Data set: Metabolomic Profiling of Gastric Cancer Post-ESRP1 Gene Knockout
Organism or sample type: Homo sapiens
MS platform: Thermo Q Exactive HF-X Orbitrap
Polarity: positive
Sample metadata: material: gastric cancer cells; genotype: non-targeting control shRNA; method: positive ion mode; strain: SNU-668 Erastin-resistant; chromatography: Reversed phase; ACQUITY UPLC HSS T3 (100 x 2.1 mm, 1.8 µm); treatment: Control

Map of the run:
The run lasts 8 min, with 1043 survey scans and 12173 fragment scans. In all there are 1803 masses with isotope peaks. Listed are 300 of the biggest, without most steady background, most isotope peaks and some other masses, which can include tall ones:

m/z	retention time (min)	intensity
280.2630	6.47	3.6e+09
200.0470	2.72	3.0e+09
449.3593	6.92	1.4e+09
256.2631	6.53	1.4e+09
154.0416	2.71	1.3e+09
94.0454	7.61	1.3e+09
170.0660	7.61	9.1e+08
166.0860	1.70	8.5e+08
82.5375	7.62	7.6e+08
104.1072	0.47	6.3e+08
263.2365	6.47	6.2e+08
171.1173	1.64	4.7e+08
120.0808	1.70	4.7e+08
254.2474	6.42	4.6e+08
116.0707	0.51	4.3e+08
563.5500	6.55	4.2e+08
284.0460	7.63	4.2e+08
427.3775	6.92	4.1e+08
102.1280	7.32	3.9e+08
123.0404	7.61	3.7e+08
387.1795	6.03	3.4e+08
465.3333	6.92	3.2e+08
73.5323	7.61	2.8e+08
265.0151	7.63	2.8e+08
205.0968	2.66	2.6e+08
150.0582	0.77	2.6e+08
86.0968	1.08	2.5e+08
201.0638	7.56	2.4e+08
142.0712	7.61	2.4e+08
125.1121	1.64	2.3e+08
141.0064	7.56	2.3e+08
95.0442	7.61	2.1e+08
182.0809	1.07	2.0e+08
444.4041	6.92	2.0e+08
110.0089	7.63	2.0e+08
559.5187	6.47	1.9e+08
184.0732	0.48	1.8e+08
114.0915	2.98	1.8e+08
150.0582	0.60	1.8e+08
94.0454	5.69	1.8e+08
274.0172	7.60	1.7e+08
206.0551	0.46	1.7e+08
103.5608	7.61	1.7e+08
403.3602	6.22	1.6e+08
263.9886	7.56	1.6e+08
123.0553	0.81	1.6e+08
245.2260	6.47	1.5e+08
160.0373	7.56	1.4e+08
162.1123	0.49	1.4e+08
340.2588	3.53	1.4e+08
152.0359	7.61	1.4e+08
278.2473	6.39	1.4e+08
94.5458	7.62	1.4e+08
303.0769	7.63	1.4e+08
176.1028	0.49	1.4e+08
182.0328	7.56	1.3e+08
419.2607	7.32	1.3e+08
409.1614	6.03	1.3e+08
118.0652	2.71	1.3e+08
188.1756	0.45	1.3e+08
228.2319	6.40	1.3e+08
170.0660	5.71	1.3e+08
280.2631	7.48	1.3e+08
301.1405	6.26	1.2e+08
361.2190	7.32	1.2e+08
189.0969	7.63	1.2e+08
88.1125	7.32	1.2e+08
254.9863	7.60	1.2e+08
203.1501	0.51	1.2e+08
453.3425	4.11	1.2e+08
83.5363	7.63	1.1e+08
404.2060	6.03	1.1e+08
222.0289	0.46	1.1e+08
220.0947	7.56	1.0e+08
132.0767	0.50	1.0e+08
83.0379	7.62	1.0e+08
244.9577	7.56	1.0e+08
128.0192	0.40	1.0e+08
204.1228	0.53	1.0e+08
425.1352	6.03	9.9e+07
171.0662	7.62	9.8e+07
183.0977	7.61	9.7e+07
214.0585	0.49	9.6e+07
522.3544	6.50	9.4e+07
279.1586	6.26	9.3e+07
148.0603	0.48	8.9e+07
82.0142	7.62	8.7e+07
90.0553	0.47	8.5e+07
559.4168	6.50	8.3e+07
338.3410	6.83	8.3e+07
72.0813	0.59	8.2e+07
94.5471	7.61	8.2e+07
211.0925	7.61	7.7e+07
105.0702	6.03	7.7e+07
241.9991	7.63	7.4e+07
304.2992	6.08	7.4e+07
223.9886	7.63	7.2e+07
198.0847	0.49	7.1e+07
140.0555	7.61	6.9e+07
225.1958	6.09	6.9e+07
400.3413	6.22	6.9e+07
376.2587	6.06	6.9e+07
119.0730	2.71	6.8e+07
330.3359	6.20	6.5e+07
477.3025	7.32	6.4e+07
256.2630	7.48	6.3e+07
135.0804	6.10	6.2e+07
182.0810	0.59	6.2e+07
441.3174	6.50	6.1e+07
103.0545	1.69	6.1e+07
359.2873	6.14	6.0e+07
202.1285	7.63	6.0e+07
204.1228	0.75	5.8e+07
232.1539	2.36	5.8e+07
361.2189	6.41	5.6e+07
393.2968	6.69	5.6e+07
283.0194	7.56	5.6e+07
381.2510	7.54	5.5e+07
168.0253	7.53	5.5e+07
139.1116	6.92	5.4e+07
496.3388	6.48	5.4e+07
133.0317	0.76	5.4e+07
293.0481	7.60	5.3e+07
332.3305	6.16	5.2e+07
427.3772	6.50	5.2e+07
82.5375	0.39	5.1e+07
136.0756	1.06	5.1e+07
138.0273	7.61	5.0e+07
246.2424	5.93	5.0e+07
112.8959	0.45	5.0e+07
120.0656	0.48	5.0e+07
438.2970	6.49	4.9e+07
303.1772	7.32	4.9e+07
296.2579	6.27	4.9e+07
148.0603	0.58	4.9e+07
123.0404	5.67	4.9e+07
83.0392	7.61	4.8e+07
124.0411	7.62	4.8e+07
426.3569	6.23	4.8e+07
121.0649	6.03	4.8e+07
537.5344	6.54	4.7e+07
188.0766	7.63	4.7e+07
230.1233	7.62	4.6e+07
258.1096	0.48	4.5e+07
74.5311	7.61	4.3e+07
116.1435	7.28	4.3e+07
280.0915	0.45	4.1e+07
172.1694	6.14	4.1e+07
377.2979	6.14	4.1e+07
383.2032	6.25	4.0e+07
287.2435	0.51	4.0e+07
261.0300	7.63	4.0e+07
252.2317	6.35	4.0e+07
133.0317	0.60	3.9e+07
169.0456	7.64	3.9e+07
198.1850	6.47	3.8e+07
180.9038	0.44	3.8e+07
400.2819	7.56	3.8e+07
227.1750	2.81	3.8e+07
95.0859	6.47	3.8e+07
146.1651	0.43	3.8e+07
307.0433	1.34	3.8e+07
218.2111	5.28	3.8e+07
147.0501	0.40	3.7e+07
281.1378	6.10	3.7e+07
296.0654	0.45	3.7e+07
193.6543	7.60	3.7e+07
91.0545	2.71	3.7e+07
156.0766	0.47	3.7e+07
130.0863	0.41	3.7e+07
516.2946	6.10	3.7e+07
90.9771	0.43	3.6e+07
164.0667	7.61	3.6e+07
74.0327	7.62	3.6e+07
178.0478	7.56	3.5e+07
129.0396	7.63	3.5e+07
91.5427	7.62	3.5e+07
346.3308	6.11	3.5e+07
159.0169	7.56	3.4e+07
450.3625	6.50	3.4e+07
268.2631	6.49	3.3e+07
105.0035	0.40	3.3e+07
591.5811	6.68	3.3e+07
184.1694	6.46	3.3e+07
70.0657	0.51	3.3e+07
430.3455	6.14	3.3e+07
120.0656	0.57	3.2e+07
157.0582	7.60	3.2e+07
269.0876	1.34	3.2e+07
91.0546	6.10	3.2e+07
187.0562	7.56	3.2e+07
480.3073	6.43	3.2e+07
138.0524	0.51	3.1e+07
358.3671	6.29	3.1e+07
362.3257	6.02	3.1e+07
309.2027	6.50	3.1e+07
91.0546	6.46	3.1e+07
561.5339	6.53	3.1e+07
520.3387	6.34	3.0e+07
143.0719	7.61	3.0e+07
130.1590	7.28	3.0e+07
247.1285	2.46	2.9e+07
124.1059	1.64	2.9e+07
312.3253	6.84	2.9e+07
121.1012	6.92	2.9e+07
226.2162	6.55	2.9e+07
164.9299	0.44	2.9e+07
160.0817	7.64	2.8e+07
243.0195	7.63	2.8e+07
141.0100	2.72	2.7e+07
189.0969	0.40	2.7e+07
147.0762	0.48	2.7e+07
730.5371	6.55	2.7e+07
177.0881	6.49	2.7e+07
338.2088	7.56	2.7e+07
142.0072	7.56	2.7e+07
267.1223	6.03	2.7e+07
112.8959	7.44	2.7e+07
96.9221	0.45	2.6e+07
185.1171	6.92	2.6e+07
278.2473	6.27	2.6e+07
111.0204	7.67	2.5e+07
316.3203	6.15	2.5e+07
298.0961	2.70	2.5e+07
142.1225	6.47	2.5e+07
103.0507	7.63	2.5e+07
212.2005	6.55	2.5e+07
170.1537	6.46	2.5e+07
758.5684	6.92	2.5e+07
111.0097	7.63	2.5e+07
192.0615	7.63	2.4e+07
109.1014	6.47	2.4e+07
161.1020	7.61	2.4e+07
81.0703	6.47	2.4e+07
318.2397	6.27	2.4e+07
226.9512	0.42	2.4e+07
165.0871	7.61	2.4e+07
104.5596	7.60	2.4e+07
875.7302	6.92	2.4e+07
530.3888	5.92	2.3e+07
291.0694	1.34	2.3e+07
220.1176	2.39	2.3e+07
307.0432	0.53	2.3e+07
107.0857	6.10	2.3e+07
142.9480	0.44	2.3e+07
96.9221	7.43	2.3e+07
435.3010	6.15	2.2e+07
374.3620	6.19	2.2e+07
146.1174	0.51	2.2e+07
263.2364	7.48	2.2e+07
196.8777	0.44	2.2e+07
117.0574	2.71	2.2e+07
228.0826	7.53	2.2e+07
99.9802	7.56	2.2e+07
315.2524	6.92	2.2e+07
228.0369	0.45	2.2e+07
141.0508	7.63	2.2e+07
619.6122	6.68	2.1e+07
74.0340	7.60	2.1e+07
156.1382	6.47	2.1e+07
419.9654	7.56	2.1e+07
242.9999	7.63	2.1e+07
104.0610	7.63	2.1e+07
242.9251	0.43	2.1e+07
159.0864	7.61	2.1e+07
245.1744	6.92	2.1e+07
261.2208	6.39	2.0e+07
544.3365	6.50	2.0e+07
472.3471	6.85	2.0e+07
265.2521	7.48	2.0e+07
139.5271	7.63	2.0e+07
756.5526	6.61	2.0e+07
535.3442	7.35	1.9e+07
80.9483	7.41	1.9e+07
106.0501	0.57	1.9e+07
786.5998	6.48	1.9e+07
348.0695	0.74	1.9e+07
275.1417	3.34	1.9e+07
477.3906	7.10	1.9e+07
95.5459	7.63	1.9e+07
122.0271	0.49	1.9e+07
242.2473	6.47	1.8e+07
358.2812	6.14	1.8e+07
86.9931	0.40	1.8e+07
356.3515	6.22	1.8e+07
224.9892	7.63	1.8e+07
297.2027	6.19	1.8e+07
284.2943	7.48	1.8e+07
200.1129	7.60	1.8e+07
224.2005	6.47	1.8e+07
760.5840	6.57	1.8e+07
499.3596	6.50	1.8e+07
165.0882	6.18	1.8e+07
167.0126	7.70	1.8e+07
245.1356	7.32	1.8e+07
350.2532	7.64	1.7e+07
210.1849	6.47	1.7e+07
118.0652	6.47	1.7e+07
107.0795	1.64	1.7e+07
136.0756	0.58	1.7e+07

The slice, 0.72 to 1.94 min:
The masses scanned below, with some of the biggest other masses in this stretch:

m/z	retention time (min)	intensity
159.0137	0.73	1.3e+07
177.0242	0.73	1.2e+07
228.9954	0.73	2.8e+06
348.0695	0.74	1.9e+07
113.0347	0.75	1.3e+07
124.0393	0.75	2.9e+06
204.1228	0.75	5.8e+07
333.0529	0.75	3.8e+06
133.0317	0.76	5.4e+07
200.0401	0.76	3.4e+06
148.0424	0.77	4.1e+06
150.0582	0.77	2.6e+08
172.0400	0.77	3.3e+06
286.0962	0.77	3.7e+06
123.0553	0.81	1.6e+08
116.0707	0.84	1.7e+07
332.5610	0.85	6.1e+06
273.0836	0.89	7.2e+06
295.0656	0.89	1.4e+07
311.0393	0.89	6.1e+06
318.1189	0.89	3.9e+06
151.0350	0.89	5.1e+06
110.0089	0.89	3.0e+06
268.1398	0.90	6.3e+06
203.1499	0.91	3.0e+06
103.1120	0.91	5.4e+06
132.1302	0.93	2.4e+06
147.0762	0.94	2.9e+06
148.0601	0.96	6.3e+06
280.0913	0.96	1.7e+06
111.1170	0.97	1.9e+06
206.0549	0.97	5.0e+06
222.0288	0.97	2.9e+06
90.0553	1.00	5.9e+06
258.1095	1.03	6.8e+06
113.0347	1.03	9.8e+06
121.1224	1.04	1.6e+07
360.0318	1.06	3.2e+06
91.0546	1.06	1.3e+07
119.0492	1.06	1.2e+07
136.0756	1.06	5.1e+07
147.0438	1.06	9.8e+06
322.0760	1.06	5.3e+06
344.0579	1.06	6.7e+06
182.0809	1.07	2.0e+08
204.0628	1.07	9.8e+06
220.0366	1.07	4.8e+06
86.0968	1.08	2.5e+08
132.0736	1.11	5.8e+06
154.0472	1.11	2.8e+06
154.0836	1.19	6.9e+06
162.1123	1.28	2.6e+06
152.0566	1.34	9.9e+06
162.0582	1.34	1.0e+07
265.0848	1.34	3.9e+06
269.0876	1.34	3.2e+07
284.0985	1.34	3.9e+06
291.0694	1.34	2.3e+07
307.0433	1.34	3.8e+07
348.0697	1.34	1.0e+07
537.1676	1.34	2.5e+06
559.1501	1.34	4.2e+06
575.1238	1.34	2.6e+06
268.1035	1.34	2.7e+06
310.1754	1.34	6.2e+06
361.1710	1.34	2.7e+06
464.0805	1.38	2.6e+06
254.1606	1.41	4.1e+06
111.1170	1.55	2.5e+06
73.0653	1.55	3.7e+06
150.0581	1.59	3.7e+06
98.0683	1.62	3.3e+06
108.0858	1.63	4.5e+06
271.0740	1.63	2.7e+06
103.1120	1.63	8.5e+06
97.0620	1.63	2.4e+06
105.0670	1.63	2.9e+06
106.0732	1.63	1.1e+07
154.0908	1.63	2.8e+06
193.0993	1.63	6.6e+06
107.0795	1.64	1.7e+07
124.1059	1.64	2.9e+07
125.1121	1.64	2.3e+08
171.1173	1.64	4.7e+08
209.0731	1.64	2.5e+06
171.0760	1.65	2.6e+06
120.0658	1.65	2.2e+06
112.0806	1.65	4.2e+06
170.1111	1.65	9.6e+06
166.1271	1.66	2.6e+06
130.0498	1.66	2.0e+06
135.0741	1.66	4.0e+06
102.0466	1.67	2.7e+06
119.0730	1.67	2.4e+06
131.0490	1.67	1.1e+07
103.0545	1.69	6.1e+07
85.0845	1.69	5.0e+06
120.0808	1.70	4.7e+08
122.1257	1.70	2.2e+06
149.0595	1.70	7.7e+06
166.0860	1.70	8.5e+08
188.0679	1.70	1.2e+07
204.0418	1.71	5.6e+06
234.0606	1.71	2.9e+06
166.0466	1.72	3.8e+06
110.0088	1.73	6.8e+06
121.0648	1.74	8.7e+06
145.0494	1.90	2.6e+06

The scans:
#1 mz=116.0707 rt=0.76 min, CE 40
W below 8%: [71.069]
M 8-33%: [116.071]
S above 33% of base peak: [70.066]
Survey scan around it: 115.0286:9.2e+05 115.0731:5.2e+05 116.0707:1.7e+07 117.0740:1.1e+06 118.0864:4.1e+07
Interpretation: [M+H]+ of C5H9NO2; probably Proline, O=C(O)C1CCCN1 or a near isomer. Confidence 0.85. Likely class: Carboxylic acids and derivatives.
Candidates for C5H9NO2 [M+H]+, with the chance of each: Proline, O=C(O)C1CCCN1 0.46; other 0.54
Assigned peaks: m/z 116.071 C5H10NO2+ precursor; m/z 70.066 C4H8N+ loss of CH2O2

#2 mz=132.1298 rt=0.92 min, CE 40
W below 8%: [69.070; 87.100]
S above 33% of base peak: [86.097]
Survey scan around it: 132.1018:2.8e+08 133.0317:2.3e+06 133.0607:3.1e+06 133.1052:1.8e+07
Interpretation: No confident formula. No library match. The spectrum may be mixed.

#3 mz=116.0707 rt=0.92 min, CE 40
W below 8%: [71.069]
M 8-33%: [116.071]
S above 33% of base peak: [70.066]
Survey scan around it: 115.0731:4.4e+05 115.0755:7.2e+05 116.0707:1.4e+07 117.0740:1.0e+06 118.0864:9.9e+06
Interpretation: [M+H]+ of C5H9NO2; probably Proline, O=C(O)C1CCCN1 or a near isomer. Confidence 0.85. Likely class: Carboxylic acids and derivatives.
Candidates for C5H9NO2 [M+H]+, with the chance of each: Proline, O=C(O)C1CCCN1 0.46; other 0.54
Assigned peaks: m/z 116.071 C5H10NO2+ precursor; m/z 70.066 C4H8N+ loss of CH2O2

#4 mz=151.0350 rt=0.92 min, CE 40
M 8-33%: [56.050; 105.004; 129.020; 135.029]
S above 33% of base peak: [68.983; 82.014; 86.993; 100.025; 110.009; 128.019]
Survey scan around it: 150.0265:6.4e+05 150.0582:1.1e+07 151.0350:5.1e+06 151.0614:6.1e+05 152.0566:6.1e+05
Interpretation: No confident formula. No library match.

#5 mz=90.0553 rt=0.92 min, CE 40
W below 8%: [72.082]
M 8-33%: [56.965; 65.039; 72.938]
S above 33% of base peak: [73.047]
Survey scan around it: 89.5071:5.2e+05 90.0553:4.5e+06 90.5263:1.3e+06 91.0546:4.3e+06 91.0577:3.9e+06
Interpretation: Reads as siloxane background ion. Confidence 0.95.

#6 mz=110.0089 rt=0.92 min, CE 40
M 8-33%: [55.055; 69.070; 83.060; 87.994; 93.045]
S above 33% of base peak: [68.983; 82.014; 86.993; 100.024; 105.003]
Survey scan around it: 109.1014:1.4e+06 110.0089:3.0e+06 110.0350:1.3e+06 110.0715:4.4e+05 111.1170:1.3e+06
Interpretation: Reads as magnesium adduct ion (MgC3H4NO2+). Confidence 0.88.

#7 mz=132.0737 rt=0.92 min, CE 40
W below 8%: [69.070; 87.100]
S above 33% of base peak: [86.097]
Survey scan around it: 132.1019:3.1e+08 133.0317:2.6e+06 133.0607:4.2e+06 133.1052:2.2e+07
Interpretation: Small ions: 86.097 C5H12N+, 69.070 C5H9+. No confident formula. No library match. The spectrum may be mixed.

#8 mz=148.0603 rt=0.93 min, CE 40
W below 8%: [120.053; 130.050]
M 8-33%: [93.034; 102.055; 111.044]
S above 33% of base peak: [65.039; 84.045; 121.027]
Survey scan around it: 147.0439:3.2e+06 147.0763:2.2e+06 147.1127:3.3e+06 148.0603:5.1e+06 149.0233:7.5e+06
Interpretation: The ion is C5H10NO4+. Much of the strong signal is not assigned to this ion.

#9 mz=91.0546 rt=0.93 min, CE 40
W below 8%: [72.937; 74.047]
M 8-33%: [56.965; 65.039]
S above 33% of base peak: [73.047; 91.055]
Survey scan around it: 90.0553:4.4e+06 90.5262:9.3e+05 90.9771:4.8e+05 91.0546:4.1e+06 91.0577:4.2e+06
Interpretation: Reads as siloxane background ion. Confidence 0.95. The spectrum may be mixed.

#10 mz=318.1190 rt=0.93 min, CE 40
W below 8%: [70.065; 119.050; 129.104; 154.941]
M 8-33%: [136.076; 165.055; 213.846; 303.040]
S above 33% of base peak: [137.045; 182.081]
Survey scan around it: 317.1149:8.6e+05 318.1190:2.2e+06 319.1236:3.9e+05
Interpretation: Candidate ion formulas, none certain: C14H16N5O4+, score 0.89; C14H24NO3S2+, score 0.10. If right, neutral C14H15N5O4, [M+H]+. Assuming C14H16N5O4+: assigned product ions: 182.081 C9H12NO3+, 165.055 C9H9O3+, 137.045 C5H5N4O+, 136.076 C8H10NO+, 119.050 C8H7O+, 70.065 C4H8N+. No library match.

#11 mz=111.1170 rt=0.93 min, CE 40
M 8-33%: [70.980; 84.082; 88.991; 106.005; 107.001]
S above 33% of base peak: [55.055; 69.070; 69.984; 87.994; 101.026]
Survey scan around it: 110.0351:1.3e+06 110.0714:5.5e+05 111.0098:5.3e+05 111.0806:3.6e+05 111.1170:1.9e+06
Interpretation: Mass differences fit C3H6 to 69.070, C4H8 to 55.055. Small ions: 69.070 C5H9+. No confident formula. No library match.

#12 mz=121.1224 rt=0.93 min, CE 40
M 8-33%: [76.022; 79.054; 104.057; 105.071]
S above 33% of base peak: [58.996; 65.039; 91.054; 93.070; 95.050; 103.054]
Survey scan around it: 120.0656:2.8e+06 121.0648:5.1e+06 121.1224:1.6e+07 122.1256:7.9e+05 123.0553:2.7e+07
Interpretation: No confident formula. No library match.

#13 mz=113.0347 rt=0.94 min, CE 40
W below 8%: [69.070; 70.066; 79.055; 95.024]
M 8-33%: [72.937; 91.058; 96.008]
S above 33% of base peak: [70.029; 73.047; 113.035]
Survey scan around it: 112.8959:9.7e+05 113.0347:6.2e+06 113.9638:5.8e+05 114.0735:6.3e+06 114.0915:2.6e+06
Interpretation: [M+H]+ of C4H4N2O2, probably Uracil, O=c1cc[nH]c(=O)[nH]1.

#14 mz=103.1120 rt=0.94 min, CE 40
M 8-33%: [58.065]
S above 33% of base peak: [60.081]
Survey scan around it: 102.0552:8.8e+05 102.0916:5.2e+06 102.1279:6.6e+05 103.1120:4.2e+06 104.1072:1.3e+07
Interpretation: Small ions: 60.081 C3H10N+, 58.065 C3H8N+. No confident formula. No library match.

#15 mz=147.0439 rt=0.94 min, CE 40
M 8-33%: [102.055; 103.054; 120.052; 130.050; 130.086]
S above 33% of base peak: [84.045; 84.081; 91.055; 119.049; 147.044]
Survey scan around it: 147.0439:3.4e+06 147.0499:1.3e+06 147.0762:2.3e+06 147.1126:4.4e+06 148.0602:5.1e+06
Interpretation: Mass differences fit CO to 119.049. Small ions: 103.054 C8H7+, 91.055 C7H7+, 84.081 C5H10N+, 84.045 C4H6NO+. No confident formula. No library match. The spectrum may be mixed.

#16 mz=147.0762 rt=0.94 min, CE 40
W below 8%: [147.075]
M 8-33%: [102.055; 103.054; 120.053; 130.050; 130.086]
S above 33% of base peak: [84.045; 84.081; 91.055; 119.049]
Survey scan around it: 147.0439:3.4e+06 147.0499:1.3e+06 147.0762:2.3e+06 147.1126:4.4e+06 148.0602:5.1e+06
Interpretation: The ion is C5H11N2O3+. The spectrum may be mixed.

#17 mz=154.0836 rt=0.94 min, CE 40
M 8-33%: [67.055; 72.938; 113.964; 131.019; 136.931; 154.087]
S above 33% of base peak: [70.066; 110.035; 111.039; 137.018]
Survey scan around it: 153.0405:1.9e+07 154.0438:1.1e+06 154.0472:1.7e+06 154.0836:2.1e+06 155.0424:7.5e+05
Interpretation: The ion is C6H13NNaO2+. Another ion of the same compound would help confirm this. The spectrum may be mixed.

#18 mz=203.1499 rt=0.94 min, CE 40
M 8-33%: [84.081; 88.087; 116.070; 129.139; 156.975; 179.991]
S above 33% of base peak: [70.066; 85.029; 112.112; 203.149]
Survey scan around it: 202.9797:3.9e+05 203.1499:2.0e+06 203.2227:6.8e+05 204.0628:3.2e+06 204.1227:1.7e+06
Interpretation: Candidate ion formulas, none certain: C8H19N4O2+, score 0.70. If right, neutral C8H18N4O2, [M+H]+. Assuming C8H19N4O2+: assigned ions: 129.139 C7H17N2+, 116.070 C5H10NO2+, 112.112 C7H14N+, 88.087 C3H10N3+, 85.029 C4H5O2+, 84.081 C5H10N+, 70.066 C4H8N+. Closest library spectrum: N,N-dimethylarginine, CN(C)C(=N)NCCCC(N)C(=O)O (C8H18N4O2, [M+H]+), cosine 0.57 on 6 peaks; too weak to name it.

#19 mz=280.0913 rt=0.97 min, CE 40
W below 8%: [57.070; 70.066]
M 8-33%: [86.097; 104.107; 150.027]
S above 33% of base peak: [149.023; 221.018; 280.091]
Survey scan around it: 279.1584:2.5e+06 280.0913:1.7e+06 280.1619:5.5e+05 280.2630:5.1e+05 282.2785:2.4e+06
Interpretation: [M+Na]+ of C8H20NO6P, probably Glycero-3-phosphocholine, C[N+](C)(C)CCOP(=O)([O-])OCC(O)CO.

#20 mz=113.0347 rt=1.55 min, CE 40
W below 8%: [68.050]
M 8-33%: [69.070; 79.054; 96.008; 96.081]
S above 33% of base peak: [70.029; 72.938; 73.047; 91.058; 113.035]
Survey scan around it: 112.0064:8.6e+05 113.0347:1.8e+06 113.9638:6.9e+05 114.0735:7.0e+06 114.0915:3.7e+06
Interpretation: The ion is C4H5N2O2+. Much of the strong signal is not assigned to this ion.

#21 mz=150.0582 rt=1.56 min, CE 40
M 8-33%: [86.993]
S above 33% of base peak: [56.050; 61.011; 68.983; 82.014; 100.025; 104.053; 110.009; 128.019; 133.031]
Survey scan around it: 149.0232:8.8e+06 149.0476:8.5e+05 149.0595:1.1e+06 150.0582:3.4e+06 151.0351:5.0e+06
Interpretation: The ion is C5H12NO2S+.

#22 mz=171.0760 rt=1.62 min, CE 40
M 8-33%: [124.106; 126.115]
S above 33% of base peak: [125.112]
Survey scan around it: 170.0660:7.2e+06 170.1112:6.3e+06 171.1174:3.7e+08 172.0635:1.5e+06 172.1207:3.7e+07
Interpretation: The ion is C7H11N2O3+. Another ion of the same compound would help confirm this. Much of the strong signal is not assigned to this ion. The spectrum may be mixed.

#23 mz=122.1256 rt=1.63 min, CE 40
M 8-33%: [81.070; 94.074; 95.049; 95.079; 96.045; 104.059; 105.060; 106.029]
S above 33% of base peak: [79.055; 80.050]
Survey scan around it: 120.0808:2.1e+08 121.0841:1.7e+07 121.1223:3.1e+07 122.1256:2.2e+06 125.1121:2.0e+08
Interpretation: No confident formula. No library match.

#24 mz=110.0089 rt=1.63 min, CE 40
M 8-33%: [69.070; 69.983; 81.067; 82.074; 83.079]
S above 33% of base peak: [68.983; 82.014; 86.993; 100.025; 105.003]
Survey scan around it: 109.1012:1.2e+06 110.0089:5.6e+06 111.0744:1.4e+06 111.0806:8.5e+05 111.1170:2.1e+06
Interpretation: Reads as magnesium adduct ion (MgC3H4NO2+). Confidence 0.88.

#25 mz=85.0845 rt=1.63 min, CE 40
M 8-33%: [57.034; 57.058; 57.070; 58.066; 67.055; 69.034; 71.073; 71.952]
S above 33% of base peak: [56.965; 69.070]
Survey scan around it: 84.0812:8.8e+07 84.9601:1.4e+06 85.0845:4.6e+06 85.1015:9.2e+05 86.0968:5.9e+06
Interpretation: No confident formula. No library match.

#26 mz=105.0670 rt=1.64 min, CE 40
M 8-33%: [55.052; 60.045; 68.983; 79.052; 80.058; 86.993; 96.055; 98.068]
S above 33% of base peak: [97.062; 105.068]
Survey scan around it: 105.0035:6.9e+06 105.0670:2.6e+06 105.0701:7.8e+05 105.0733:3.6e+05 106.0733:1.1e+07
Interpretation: Mass differences fit CH3NO to 60.045. Small ions: 60.045 C2H6NO+. No confident formula. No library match. The spectrum may be mixed.

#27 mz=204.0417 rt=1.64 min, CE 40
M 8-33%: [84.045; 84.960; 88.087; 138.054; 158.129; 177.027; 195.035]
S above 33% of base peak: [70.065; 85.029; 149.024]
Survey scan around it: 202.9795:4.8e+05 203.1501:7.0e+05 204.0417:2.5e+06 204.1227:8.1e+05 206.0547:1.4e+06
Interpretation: [M+K]+ of C9H11NO2, probably Phenylalanine, NC(Cc1ccccc1)C(=O)O. Confidence 0.87. Likely class: Carboxylic acids and derivatives. Another ion of the same compound would help confirm this.
Assigned peaks: m/z 85.029 C4H5O2+ loss of C5H6KN; m/z 84.045 C4H6NO+ loss of C5H5KO; m/z 70.065 C4H8N+ loss of C5H3KO2

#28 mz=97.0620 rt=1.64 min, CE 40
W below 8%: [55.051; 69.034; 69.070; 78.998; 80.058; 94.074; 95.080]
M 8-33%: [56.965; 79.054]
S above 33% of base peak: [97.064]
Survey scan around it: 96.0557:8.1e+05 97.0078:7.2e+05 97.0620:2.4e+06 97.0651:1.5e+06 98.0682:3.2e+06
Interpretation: Mass differences fit C2H2O to 55.051. No confident formula. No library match. The spectrum may be mixed.

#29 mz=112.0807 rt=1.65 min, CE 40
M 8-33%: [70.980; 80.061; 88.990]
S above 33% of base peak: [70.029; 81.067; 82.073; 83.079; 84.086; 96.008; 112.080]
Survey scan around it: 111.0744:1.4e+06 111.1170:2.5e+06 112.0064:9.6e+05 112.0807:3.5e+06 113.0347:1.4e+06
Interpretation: Mass differences fit CO to 84.086. No confident formula. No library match.

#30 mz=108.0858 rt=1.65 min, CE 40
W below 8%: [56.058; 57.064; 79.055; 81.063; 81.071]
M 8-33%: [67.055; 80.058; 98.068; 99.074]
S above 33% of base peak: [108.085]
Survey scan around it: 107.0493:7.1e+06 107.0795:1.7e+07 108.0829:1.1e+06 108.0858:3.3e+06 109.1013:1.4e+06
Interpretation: No confident formula. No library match.

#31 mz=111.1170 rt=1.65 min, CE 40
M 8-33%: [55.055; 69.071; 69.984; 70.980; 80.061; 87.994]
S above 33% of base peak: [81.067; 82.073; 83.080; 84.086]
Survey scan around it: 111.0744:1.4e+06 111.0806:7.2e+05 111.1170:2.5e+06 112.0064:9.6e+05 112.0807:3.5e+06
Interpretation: Tentative composition C8H15+. May be an in-source fragment. Much of the strong signal is not assigned to this ion. The spectrum may be mixed.

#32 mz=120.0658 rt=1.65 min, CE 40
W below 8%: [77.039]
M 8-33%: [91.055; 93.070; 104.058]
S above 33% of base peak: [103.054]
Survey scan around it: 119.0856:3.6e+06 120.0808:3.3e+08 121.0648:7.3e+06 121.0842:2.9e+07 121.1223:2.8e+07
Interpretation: Tentative composition C4H10NO3+. The call may need more than this one scan. The spectrum may be mixed.

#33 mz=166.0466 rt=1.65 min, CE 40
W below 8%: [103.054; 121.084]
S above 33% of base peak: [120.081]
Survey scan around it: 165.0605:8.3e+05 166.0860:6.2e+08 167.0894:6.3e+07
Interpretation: Small ions: 103.054 C8H7+. No confident formula. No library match. The spectrum may be mixed.

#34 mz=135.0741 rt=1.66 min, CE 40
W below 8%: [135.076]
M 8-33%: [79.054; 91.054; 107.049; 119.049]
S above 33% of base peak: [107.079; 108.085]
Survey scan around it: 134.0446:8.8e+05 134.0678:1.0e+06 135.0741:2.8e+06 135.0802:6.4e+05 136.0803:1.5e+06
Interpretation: Mass differences fit CO to 107.079. No confident formula. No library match.

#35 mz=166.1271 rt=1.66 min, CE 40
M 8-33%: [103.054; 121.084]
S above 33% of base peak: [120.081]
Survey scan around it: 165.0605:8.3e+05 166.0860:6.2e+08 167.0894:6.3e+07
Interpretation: No confident formula. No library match. The spectrum may be mixed.

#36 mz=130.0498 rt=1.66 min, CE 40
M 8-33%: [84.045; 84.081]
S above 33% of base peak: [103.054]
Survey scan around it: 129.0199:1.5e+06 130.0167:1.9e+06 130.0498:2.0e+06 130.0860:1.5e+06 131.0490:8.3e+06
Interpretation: Likely formula C5H7NO3 ([M+H]+, ion C5H8NO3+). Much of the strong signal is not assigned to this ion. The spectrum may be mixed.

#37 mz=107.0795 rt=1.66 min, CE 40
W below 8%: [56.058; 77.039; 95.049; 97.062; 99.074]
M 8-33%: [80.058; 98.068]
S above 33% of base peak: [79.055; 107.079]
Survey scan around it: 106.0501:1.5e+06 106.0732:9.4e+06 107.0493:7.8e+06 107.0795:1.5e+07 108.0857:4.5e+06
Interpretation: No confident formula. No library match.

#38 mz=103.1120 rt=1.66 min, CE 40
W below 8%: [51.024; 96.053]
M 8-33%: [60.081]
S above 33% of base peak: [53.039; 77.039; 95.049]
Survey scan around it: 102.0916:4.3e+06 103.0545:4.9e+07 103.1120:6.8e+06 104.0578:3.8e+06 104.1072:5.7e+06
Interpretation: Tentative composition C6H15O+. Another ion of the same compound would help confirm this. The spectrum may be mixed.

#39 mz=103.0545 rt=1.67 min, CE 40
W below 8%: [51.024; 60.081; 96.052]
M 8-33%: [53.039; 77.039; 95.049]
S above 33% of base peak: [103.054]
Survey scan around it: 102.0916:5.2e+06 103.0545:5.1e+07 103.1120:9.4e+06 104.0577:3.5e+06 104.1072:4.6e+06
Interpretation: The ion is C8H7+. May be an in-source fragment.

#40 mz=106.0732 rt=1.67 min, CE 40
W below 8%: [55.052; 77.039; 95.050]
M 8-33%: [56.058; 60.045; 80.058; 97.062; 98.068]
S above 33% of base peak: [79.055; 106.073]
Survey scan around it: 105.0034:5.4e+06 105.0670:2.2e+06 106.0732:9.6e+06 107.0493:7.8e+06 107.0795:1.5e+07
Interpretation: Small ions: 60.045 C2H6NO+. No confident formula. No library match.

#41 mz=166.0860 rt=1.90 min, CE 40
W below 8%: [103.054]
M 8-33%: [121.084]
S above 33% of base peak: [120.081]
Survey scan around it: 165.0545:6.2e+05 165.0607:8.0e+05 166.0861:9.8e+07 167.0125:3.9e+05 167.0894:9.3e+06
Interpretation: This mass peaks at the same time as that of scan 27, and together they fit one molecule, C9H11NO2, as [M+K]+ there and [M+H]+ here. Level 2: Phenylalanine | C9H11NO2 | [M+H]+ | NC(Cc1ccccc1)C(=O)O. (Organic acids and derivatives / Carboxylic acids and derivatives).
Assigned peaks: m/z 120.081 C8H10N+ loss of CH2O2; m/z 103.054 C8H7+ loss of CH5NO2

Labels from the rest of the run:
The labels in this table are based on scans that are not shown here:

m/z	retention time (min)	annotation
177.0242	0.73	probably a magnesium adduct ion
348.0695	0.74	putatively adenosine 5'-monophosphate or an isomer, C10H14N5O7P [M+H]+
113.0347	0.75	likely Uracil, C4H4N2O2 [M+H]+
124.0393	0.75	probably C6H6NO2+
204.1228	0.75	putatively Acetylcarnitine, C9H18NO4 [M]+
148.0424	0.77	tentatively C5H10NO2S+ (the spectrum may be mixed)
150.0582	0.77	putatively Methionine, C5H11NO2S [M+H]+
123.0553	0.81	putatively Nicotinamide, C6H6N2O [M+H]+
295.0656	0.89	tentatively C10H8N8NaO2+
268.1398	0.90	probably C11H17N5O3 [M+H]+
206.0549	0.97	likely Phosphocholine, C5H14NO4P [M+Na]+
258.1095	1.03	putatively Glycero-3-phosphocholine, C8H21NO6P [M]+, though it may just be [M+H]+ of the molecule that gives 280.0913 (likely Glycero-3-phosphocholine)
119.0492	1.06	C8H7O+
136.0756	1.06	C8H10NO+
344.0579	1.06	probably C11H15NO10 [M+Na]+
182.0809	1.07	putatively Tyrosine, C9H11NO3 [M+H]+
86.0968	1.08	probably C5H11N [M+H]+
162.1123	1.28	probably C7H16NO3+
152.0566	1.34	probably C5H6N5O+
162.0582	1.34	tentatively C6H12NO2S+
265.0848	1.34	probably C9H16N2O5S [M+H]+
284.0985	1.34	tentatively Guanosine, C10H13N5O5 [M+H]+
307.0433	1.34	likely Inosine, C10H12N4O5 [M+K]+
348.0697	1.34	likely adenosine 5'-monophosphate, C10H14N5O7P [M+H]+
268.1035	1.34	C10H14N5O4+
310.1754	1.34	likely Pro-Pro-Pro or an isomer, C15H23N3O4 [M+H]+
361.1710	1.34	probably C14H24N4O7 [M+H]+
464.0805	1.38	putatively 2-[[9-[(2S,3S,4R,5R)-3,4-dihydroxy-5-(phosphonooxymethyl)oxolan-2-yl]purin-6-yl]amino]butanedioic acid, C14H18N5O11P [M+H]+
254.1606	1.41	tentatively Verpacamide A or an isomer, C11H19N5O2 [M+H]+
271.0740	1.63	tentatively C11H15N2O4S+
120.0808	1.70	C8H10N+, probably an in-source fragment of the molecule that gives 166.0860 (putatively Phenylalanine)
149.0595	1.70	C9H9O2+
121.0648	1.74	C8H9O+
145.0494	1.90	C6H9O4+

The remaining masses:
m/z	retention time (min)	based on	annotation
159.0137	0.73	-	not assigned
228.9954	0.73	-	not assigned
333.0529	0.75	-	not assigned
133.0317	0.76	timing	probably [M+H-NH3]+ of the molecule that gives 150.0582 (putatively Methionine)
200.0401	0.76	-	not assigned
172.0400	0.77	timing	probably [M+Na]+ of the molecule that gives 150.0582 (putatively Methionine)
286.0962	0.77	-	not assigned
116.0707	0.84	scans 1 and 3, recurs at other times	likely Proline or an isomer, C5H9NO2 [M+H]+ (perhaps background, or a peak's tail)
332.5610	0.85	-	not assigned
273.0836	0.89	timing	probably [M+H]+ of the molecule that gives 295.0656 (tentatively C10H8N8O2)
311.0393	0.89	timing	probably [M+K]+ of the molecule that gives 295.0656 (tentatively C10H8N8O2)
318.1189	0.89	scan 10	not assigned
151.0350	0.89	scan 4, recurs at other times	not assigned (perhaps background, or a peak's tail)
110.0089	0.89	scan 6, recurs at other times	probably a magnesium adduct ion (perhaps background, or a peak's tail)
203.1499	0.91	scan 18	not assigned
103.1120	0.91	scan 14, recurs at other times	not assigned (perhaps background, or a peak's tail)
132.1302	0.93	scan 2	not assigned
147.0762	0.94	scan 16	probably C5H11N2O3+ (the spectrum may be mixed)
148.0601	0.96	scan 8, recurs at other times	probably C5H10NO4+ (the spectrum may be mixed) (perhaps background, or a peak's tail)
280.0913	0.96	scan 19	likely Glycero-3-phosphocholine, C8H20NO6P [M+Na]+
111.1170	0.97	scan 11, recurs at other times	not assigned (perhaps background, or a peak's tail)
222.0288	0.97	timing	probably [M+K]+ of the molecule that gives 206.0549 (likely Phosphocholine)
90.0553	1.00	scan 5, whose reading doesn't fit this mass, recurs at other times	not assigned (perhaps background, or a peak's tail)
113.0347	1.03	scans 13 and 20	likely Uracil, C4H4N2O2 [M+H]+
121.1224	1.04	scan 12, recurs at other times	not assigned (perhaps background, or a peak's tail)
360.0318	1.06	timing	probably [M+K]+ of the molecule that gives 344.0579 (C11H15NO10)
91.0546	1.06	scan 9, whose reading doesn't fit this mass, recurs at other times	not assigned (perhaps background, or a peak's tail)
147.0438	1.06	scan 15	not assigned
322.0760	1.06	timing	probably [M+H]+ of the molecule that gives 344.0579 (C11H15NO10)
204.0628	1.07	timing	probably [M+Na]+ of the molecule that gives 182.0809 (putatively Tyrosine)
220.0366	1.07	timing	probably [M+K]+ of the molecule that gives 182.0809 (putatively Tyrosine)
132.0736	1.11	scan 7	not assigned
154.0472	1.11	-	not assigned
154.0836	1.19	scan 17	probably C6H13NNaO2+ (the spectrum may be mixed)
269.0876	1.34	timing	probably [M+H]+ of the molecule that gives 307.0433 (likely Inosine)
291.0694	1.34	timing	probably [M+Na]+ of the molecule that gives 307.0433 (likely Inosine)
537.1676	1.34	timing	probably [2M+H]+ of the molecule that gives 307.0433 (likely Inosine)
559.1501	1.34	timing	probably [2M+Na]+ of the molecule that gives 307.0433 (likely Inosine)
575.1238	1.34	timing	probably [2M+K]+ of the molecule that gives 307.0433 (likely Inosine)
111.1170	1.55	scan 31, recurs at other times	tentatively C8H15+ (the spectrum may be mixed) (perhaps background, or a peak's tail)
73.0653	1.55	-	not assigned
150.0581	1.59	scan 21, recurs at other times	probably C5H12NO2S+ (perhaps background, or a peak's tail)
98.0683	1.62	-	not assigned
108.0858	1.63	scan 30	not assigned
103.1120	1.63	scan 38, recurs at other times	tentatively C6H15O+ (the spectrum may be mixed) (perhaps background, or a peak's tail)
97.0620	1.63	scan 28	not assigned
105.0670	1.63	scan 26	not assigned
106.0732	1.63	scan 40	not assigned
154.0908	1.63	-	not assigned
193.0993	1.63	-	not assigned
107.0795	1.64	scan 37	not assigned
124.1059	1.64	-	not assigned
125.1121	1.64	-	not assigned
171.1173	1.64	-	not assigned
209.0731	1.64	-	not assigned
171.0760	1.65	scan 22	probably C7H11N2O3+ (the spectrum may be mixed)
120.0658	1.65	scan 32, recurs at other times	tentatively C4H10NO3+ (the spectrum may be mixed) (perhaps background, or a peak's tail)
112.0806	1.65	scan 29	not assigned
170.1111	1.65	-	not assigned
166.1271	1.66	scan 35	not assigned
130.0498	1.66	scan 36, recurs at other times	probably C5H7NO3 [M+H]+ (the spectrum may be mixed) (perhaps background, or a peak's tail)
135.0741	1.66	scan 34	not assigned
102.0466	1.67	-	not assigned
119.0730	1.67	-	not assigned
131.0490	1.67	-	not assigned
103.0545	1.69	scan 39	probably C8H7+
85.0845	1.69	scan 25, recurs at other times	not assigned (perhaps background, or a peak's tail)
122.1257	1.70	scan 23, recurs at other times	not assigned (perhaps background, or a peak's tail)
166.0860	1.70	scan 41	putatively Phenylalanine, C9H11NO2 [M+H]+
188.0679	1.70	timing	probably [M+Na]+ of the molecule that gives 166.0860 (putatively Phenylalanine)
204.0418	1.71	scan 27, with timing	probably [M+K]+ of the molecule that gives 166.0860 (putatively Phenylalanine)
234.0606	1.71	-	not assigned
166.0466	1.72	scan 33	not assigned
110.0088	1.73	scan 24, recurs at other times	probably a magnesium adduct ion (perhaps background, or a peak's tail)

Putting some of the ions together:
- At 0.77 min, 3 masses probably come from one molecule, putatively Methionine (C5H11NO2S): 150.0582 [M+H]+, 172.0400 [M+Na]+ and 133.0317 [M+H-NH3]+.
- At 0.89 min, 3 masses probably come from one molecule, C10H8N8O2: 295.0656 [M+Na]+, 273.0836 [M+H]+ and 311.0393 [M+K]+.
- At 0.97 min, 2 masses probably come from one molecule, likely Phosphocholine (C5H14NO4P): 206.0549 [M+Na]+ and 222.0288 [M+K]+.
- At 1.06 min, 3 masses probably come from one molecule, C11H15NO10: 344.0579 [M+Na]+, 322.0760 [M+H]+ and 360.0318 [M+K]+.
- At 1.07 min, 3 masses probably come from one molecule, putatively Tyrosine (C9H11NO3): 182.0809 [M+H]+, 204.0628 [M+Na]+ and 220.0366 [M+K]+.
- At 1.34 min, 6 masses probably come from one molecule, likely Inosine (C10H12N4O5): 307.0433 [M+K]+, 269.0876 [M+H]+, 291.0694 [M+Na]+, 537.1676 [2M+H]+, 559.1501 [2M+Na]+ and 575.1238 [2M+K]+.
- At 1.70 min, 4 masses probably come from one molecule, putatively Phenylalanine (C9H11NO2): 166.0860 [M+H]+, 188.0679 [M+Na]+, 204.0418 [M+K]+ and 120.0808 fragment.